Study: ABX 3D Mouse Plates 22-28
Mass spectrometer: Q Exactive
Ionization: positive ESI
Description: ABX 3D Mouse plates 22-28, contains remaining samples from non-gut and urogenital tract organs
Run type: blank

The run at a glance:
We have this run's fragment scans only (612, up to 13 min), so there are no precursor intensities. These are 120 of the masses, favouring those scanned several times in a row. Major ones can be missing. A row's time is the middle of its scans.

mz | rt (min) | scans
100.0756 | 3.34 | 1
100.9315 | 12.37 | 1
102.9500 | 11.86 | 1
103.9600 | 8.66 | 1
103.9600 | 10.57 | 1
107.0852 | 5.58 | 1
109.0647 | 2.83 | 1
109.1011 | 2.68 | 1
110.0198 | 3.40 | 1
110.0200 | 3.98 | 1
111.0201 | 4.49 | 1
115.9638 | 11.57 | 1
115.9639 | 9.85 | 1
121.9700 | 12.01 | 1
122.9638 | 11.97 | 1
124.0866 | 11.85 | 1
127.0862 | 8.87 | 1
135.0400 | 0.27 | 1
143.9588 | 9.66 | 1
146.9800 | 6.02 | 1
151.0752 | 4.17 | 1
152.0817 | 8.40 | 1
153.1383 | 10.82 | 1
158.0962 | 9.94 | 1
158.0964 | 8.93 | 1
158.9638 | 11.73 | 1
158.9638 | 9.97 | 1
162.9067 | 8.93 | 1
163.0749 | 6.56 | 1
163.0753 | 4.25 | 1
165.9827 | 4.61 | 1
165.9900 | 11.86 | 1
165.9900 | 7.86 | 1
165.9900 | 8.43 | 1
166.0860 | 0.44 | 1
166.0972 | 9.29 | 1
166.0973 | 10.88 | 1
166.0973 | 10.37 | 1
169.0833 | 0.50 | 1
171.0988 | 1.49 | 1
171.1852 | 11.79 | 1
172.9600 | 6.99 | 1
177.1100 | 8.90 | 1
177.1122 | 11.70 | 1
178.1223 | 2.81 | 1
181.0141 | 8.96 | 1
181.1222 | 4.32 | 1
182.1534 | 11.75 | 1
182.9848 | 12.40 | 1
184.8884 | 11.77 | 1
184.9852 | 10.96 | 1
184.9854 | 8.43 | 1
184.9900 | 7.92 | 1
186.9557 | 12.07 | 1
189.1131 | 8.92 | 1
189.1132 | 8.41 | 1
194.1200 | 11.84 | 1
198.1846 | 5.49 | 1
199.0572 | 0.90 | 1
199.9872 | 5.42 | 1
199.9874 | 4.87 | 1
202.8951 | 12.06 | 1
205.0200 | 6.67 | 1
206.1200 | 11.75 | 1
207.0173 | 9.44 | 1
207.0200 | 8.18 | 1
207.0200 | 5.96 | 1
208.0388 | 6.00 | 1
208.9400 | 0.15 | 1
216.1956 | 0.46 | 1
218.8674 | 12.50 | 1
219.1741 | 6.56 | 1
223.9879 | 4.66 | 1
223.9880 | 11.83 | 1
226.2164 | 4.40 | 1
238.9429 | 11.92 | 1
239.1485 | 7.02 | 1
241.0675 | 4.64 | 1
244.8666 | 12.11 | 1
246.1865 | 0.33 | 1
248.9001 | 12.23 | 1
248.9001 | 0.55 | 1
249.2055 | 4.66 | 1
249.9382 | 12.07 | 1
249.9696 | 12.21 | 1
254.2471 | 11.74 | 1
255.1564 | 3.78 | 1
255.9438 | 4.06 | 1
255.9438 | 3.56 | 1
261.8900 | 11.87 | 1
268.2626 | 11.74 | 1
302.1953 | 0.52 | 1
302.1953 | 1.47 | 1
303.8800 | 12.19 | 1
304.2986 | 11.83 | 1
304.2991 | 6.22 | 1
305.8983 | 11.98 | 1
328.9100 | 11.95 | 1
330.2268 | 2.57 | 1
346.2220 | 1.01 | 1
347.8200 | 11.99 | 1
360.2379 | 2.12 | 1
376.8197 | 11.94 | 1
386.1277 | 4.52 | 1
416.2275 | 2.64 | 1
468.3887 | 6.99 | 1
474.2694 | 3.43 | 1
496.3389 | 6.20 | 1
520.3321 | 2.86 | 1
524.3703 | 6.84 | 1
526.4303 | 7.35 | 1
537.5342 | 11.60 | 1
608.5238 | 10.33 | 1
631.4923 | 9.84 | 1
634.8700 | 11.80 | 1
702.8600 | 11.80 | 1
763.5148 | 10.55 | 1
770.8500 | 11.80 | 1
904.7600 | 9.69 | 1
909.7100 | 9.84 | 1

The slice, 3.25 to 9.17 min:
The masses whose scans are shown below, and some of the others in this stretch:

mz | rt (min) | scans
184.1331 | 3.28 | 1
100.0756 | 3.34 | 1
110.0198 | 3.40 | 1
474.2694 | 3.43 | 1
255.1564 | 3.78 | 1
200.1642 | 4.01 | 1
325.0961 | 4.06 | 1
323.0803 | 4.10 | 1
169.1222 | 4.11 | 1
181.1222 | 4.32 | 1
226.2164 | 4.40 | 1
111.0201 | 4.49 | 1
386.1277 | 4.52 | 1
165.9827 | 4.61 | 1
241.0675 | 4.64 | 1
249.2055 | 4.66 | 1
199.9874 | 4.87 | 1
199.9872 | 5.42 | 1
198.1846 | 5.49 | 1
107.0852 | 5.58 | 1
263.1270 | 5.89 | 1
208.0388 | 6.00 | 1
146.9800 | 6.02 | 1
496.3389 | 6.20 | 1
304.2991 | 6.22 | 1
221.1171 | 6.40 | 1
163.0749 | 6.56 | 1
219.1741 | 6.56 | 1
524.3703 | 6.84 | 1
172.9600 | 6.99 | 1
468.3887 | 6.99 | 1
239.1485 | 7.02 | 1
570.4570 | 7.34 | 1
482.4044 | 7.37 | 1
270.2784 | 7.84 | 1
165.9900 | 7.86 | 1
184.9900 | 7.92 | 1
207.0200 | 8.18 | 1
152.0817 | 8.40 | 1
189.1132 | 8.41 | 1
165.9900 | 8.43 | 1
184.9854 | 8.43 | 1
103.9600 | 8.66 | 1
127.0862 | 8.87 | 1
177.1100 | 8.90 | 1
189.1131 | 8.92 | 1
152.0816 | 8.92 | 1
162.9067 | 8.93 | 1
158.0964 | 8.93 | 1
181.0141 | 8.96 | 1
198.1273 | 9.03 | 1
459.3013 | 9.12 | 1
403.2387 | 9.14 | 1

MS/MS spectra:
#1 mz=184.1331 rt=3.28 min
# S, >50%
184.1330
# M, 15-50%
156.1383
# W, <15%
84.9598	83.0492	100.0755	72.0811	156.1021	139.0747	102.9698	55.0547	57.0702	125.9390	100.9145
The ion is C10H18NO2+. Estimated probability 0.99.
Annotated peaks: 55.0547 C4H7+ | 57.0702 C4H9+ | 72.0811 C4H10N+ | 83.0492 C5H7O+ | 100.0755 C5H10NO+ (loss of C5H8O) | 139.0747 C8H11O2+ (loss of C2H7N) | 156.1021 C8H14NO2+ (loss of C2H4) | 156.1383 C9H18NO+ (loss of CO) | 184.1330 precursor

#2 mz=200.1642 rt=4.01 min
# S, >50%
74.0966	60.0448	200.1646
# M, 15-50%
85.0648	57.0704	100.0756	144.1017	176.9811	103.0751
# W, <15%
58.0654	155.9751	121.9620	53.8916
The ion is C11H22NO2+. Estimated probability 0.99.
Annotated peaks: 57.0704 C4H9+ | 58.0654 C3H8N+ | 60.0448 C2H6NO+ | 74.0966 C4H12N+ | 85.0648 C5H9O+ | 100.0756 C5H10NO+ | 103.0751 C5H11O2+ (loss of C6H11N) | 144.1017 C7H14NO2+ (loss of C4H8) | 200.1646 precursor

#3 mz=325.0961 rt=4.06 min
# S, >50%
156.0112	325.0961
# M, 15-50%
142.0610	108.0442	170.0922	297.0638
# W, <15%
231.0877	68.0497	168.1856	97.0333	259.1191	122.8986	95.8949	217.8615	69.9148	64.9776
C13H17N4O4S+; most likely C13H16N4O4S as [M+H]+. No structure assigned. Estimated probability 0.99. Class: Benzene and substituted derivatives.
Candidates for C13H16N4O4S [M+H]+, with the chance of each: CCOc1nc(NS(=O)(=O)c2ccc(N)cc2)cc(OC)n1 (in silico): 9% | CCOc1cc(NS(=O)(=O)c2ccc(N)cc2)nc(OC)n1 (in silico): 5% | CCOc1cc(OC)nc(NS(=O)(=O)c2ccc(N)cc2)n1 (in silico): 3% | other: 83%
Annotated peaks: 68.0497 C4H6N+ | 108.0442 C6H6NO+ | 142.0610 C5H8N3O2+ | 156.0112 C6H6NO2S+ | 170.0922 C7H12N3O2+ | 231.0877 C11H11N4O2+ (loss of C2H6O2S) | 297.0638 C11H13N4O4S+ (loss of C2H4) | 325.0961 precursor

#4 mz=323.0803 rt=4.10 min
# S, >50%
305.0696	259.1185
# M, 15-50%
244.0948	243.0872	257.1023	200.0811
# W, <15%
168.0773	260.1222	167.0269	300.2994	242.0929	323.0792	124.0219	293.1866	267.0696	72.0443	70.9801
C13H15N4O4S+; most likely C13H14N4O4S as [M+H]+. No structure assigned. Estimated probability 0.99.
Annotated peaks: 72.0443 C3H6NO+ | 124.0219 C6H6NS+ | 167.0269 C7H7N2OS+ | 168.0773 C7H10N3O2+ | 200.0811 C11H10N3O+ | 242.0929 C13H12N3O2+ (loss of H3NO2S) | 243.0872 C12H11N4O2+ (loss of CH4O2S) | 244.0948 C12H12N4O2+• | 257.1023 C13H13N4O2+ (loss of H2O2S) | 259.1185 C13H15N4O2+ (loss of O2S) | 305.0696 C13H13N4O3S+ (loss of H2O) | 323.0792 precursor

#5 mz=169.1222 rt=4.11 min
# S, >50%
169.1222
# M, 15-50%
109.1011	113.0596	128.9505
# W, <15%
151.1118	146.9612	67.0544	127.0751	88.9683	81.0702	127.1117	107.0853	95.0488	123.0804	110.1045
C10H17O2+; most likely C10H16O2 as [M+H]+. No structure assigned. Estimated probability 0.97.
Annotated peaks: 67.0544 C5H7+ | 81.0702 C6H9+ (loss of C4H8O2) | 107.0853 C8H11+ (loss of C2H6O2) | 109.1011 C8H13+ (loss of C2H4O2) | 113.0596 C6H9O2+ (loss of C4H8) | 127.0751 C7H11O2+ (loss of C3H6) | 127.1117 C8H15O+ (loss of C2H2O) | 151.1118 C10H15O+ (loss of H2O) | 169.1222 precursor

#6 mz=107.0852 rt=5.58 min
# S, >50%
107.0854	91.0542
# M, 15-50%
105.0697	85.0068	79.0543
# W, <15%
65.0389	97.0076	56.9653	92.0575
The ion is C8H11+. Estimated probability 1.00.
Annotated peaks: 65.0389 C5H5+ (loss of C3H6) | 79.0543 C6H7+ (loss of C2H4) | 91.0542 C7H7+ (loss of CH4) | 107.0854 precursor

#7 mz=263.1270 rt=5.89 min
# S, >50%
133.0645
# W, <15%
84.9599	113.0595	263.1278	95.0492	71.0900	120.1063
The ion is C15H19O4+. Estimated probability 1.00. Class: Benzene and substituted derivatives.
Annotated peaks: 113.0595 C6H9O2+ | 133.0645 C9H9O+ | 263.1278 precursor

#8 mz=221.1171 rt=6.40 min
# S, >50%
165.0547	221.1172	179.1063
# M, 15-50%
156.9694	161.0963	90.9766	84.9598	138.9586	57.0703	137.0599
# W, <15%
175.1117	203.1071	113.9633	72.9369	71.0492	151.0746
The ion is C13H17O3+. Estimated probability 0.99.
Candidates for C13H16O3 [M+H]+, with the chance of each: 1-(5-Acetyl-2-hydroxyphenyl)-3-methylbutan-1-one, CC(=O)c1ccc(O)c(C(=O)CC(C)C)c1: 12% | other: 88%
Annotated peaks: 57.0703 C4H9+ | 71.0492 C4H7O+ | 137.0599 C8H9O2+ (loss of C5H8O) | 161.0963 C11H13O+ (loss of C2H4O2) | 165.0547 C9H9O3+ (loss of C4H8) | 175.1117 C12H15O+ (loss of CH2O2) | 179.1063 C11H15O2+ (loss of C2H2O) | 203.1071 C13H15O2+ (loss of H2O) | 221.1172 precursor

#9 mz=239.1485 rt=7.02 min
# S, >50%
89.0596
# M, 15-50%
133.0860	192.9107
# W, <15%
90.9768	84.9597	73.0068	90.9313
The ion is C10H23O6+. Estimated probability 1.00. Class: Organooxygen compounds. Possibly formed in the source.
Annotated peaks: 89.0596 C4H9O2+ | 133.0860 C6H13O3+

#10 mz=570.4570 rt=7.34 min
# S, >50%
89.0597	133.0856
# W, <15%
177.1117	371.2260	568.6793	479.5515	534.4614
C29H64NO9+; most likely C29H60O9 as [M+NH4]+. No structure assigned. Estimated probability 0.95. Class: Organooxygen compounds.
Candidates for C29H60O9 [M+NH4]+, with the chance of each: CCCCCCCCCCCC(C)OCCOCCOCCOCCOCCOCCOCCOCCO: 26% | CCCCCCCCCCCCCOCCOCCOCCOCCOCCOCCOCCOCCO: 14% | CCCCCCCCCCC(CC)OCCOCCOCCOCCOCCOCCOCCOCCO (in silico): 4% | CCCCCCC(CCCCCC)OCCOCCOCCOCCOCCOCCOCCOCCO (in silico): 3% | other: 53%
Annotated peaks: 89.0597 C4H9O2+ | 133.0856 C6H13O3+ | 177.1117 C8H17O4+ | 371.2260 C16H35O9+

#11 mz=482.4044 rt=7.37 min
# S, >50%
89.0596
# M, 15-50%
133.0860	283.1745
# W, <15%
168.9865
C25H56NO7+; most likely C25H52O7 as [M+NH4]+. No structure assigned. Estimated probability 0.98. Class: Organooxygen compounds.
Annotated peaks: 283.1745 C12H27O7+

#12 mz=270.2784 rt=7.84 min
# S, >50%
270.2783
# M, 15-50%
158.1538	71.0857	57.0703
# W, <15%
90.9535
C17H36NO+; most likely C17H35NO as [M+H]+. No structure assigned. Estimated probability 0.97.
Candidates for C17H35NO [M+H]+, with the chance of each: N,N-bis(2-ethylhexyl)formamide, CCCCC(CC)CN(C=O)CC(CC)CCCC: 28% | N,N-dioctylformamide, CCCCCCCCN(C=O)CCCCCCCC: 6% | N-octylnonanamide, CCCCCCCCNC(=O)CCCCCCCC: 4% | other: 62%
Annotated peaks: 57.0703 C4H9+ | 71.0857 C5H11+ | 158.1538 C9H20NO+ | 270.2783 precursor

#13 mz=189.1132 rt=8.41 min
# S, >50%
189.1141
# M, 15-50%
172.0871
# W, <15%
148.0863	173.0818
The ion is C10H13N4+. Estimated probability 0.99.
Annotated peaks: 148.0863 C8H10N3+ (loss of C2H3N) | 172.0871 C10H10N3+ (loss of NH3) | 173.0818 C9H9N4+ (loss of CH4) | 189.1141 precursor

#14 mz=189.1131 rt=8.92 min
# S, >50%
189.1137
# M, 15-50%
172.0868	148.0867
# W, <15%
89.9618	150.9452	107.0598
The ion is C10H13N4+. Estimated probability 0.98.
Annotated peaks: 107.0598 C6H7N2+ (loss of C4H6N2) | 148.0867 C8H10N3+ (loss of C2H3N) | 172.0868 C10H10N3+ (loss of NH3) | 189.1137 precursor

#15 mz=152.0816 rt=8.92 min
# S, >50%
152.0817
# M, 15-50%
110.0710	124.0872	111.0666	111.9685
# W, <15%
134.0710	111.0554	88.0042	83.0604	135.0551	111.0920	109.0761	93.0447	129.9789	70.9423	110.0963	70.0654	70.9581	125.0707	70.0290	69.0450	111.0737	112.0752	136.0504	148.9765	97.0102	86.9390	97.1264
The ion is C7H10N3O+. Estimated probability 1.00.
Annotated peaks: 69.0450 C3H5N2+ (loss of C4H5NO) | 70.0290 C3H4NO+ (loss of C4H6N2) | 70.0654 C4H8N+ (loss of C3H2N2O) | 83.0604 C4H7N2+ (loss of C3H3NO) | 93.0447 C5H5N2+ (loss of C2H5NO) | 109.0761 C6H9N2+ (loss of HNCO) | 110.0710 C5H8N3+ (loss of C2H2O) | 111.0554 C5H7N2O+ (loss of C2H3N) | 112.0752 C6H10NO+ (loss of CN2) | 124.0872 C6H10N3+ (loss of CO) | 125.0707 C6H9N2O+ (loss of HCN) | 134.0710 C7H8N3+ (loss of H2O) | 135.0551 C7H7N2O+ (loss of NH3) | 136.0504 C6H6N3O+ (loss of CH4) | 152.0817 precursor

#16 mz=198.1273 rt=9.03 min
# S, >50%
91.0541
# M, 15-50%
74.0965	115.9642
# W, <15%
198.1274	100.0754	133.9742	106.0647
The ion is C14H16N+. Estimated probability 1.00. Class: Benzene and substituted derivatives.
Annotated peaks: 91.0541 C7H7+ | 198.1274 precursor

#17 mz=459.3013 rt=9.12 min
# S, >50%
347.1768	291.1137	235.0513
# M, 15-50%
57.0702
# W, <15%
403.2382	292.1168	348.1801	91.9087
C28H44O3P+; most likely C28H43O3P as [M+H]+. No structure assigned. Estimated probability 0.90. Class: Benzene and substituted derivatives.
Candidates for C28H43O3P [M+H]+, with the chance of each: bis(2,4-ditert-butylphenyl) hydrogen phosphite, CC(C)(C)c1ccc(OP(O)Oc2ccc(C(C)(C)C)cc2C(C)(C)C)c(C(C)(C)C)c1: 49% | bis(3,5-ditert-butylphenyl) hydrogen phosphite, CC(C)(C)c1cc(OP(O)Oc2cc(C(C)(C)C)cc(C(C)(C)C)c2)cc(C(C)(C)C)c1: 3% | bis(3,4-ditert-butylphenyl) hydrogen phosphite, CC(C)(C)c1ccc(OP(O)Oc2ccc(C(C)(C)C)c(C(C)(C)C)c2)cc1C(C)(C)C: 3% | other: 45%
Annotated peaks: 57.0702 C4H9+ | 235.0513 C12H12O3P+ | 291.1137 C16H20O3P+ | 347.1768 C20H28O3P+ | 403.2382 C24H36O3P+ (loss of C4H8)

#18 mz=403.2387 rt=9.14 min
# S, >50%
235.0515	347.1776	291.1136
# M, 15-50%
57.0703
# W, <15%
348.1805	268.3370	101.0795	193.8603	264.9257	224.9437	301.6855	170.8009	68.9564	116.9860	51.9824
C24H36O3P+; most likely C24H35O3P as [M+H]+. No structure assigned. Estimated probability 0.96. Class: Benzene and substituted derivatives.
Candidates for C24H35O3P [M+H]+, with the chance of each: CC(C)(C)c1ccc(OP(O)Oc2ccc(C(C)(C)C)cc2C(C)(C)C)cc1: 12% | CC(C)(C)c1ccc(OP(O)Oc2ccccc2C(C)(C)C)c(C(C)(C)C)c1: 9% | CCCCOP(Oc1ccc(C(C)(C)C)cc1)Oc1ccc(C(C)(C)C)cc1 (in silico): 4% | other: 75%
Annotated peaks: 57.0703 C4H9+ | 235.0515 C12H12O3P+ | 291.1136 C16H20O3P+ | 347.1776 C20H28O3P+ (loss of C4H8)

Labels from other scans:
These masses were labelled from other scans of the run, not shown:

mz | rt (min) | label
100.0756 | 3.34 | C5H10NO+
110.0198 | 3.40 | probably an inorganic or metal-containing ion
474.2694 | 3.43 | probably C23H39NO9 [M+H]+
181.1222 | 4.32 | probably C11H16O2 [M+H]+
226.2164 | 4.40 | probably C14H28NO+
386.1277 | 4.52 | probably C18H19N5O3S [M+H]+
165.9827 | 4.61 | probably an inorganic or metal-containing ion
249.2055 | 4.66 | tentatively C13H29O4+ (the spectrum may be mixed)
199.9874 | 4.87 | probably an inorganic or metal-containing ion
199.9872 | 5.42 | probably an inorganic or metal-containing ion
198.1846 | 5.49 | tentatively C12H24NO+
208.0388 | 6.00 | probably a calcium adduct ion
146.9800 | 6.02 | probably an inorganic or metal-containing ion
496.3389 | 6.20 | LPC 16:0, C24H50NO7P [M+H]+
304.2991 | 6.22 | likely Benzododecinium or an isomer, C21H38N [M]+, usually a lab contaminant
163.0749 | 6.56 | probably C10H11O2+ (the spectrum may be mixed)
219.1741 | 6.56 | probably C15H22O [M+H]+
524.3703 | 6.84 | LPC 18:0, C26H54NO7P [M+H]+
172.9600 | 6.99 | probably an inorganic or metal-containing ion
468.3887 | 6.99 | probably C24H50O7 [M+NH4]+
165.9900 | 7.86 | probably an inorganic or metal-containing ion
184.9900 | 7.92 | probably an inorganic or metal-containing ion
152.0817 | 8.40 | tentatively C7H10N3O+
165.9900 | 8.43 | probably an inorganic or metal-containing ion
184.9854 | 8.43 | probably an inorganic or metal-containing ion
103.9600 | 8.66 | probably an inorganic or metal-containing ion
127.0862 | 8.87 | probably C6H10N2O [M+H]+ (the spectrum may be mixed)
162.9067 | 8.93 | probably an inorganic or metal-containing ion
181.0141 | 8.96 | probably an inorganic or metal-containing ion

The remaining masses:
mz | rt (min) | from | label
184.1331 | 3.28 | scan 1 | C10H18NO2+
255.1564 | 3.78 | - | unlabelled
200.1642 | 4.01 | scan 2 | C11H22NO2+
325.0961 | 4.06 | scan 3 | probably C13H16N4O4S [M+H]+
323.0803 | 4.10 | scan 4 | probably C13H14N4O4S [M+H]+
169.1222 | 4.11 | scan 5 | probably C10H16O2 [M+H]+
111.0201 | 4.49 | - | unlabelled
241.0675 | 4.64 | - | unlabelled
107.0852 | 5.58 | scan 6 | C8H11+
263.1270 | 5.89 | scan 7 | C15H19O4+
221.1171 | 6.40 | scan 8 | C13H17O3+
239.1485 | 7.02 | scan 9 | C10H23O6+
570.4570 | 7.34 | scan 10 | probably C29H60O9 [M+NH4]+
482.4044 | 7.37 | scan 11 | probably C25H52O7 [M+NH4]+
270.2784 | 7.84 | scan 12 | probably C17H35NO [M+H]+
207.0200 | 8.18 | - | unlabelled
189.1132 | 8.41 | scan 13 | C10H13N4+
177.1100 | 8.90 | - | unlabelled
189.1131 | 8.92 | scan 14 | C10H13N4+
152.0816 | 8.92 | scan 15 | C7H10N3O+
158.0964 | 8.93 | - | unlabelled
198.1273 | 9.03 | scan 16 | C14H16N+
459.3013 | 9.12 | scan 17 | probably C28H43O3P [M+H]+
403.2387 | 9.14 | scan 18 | probably C24H35O3P [M+H]+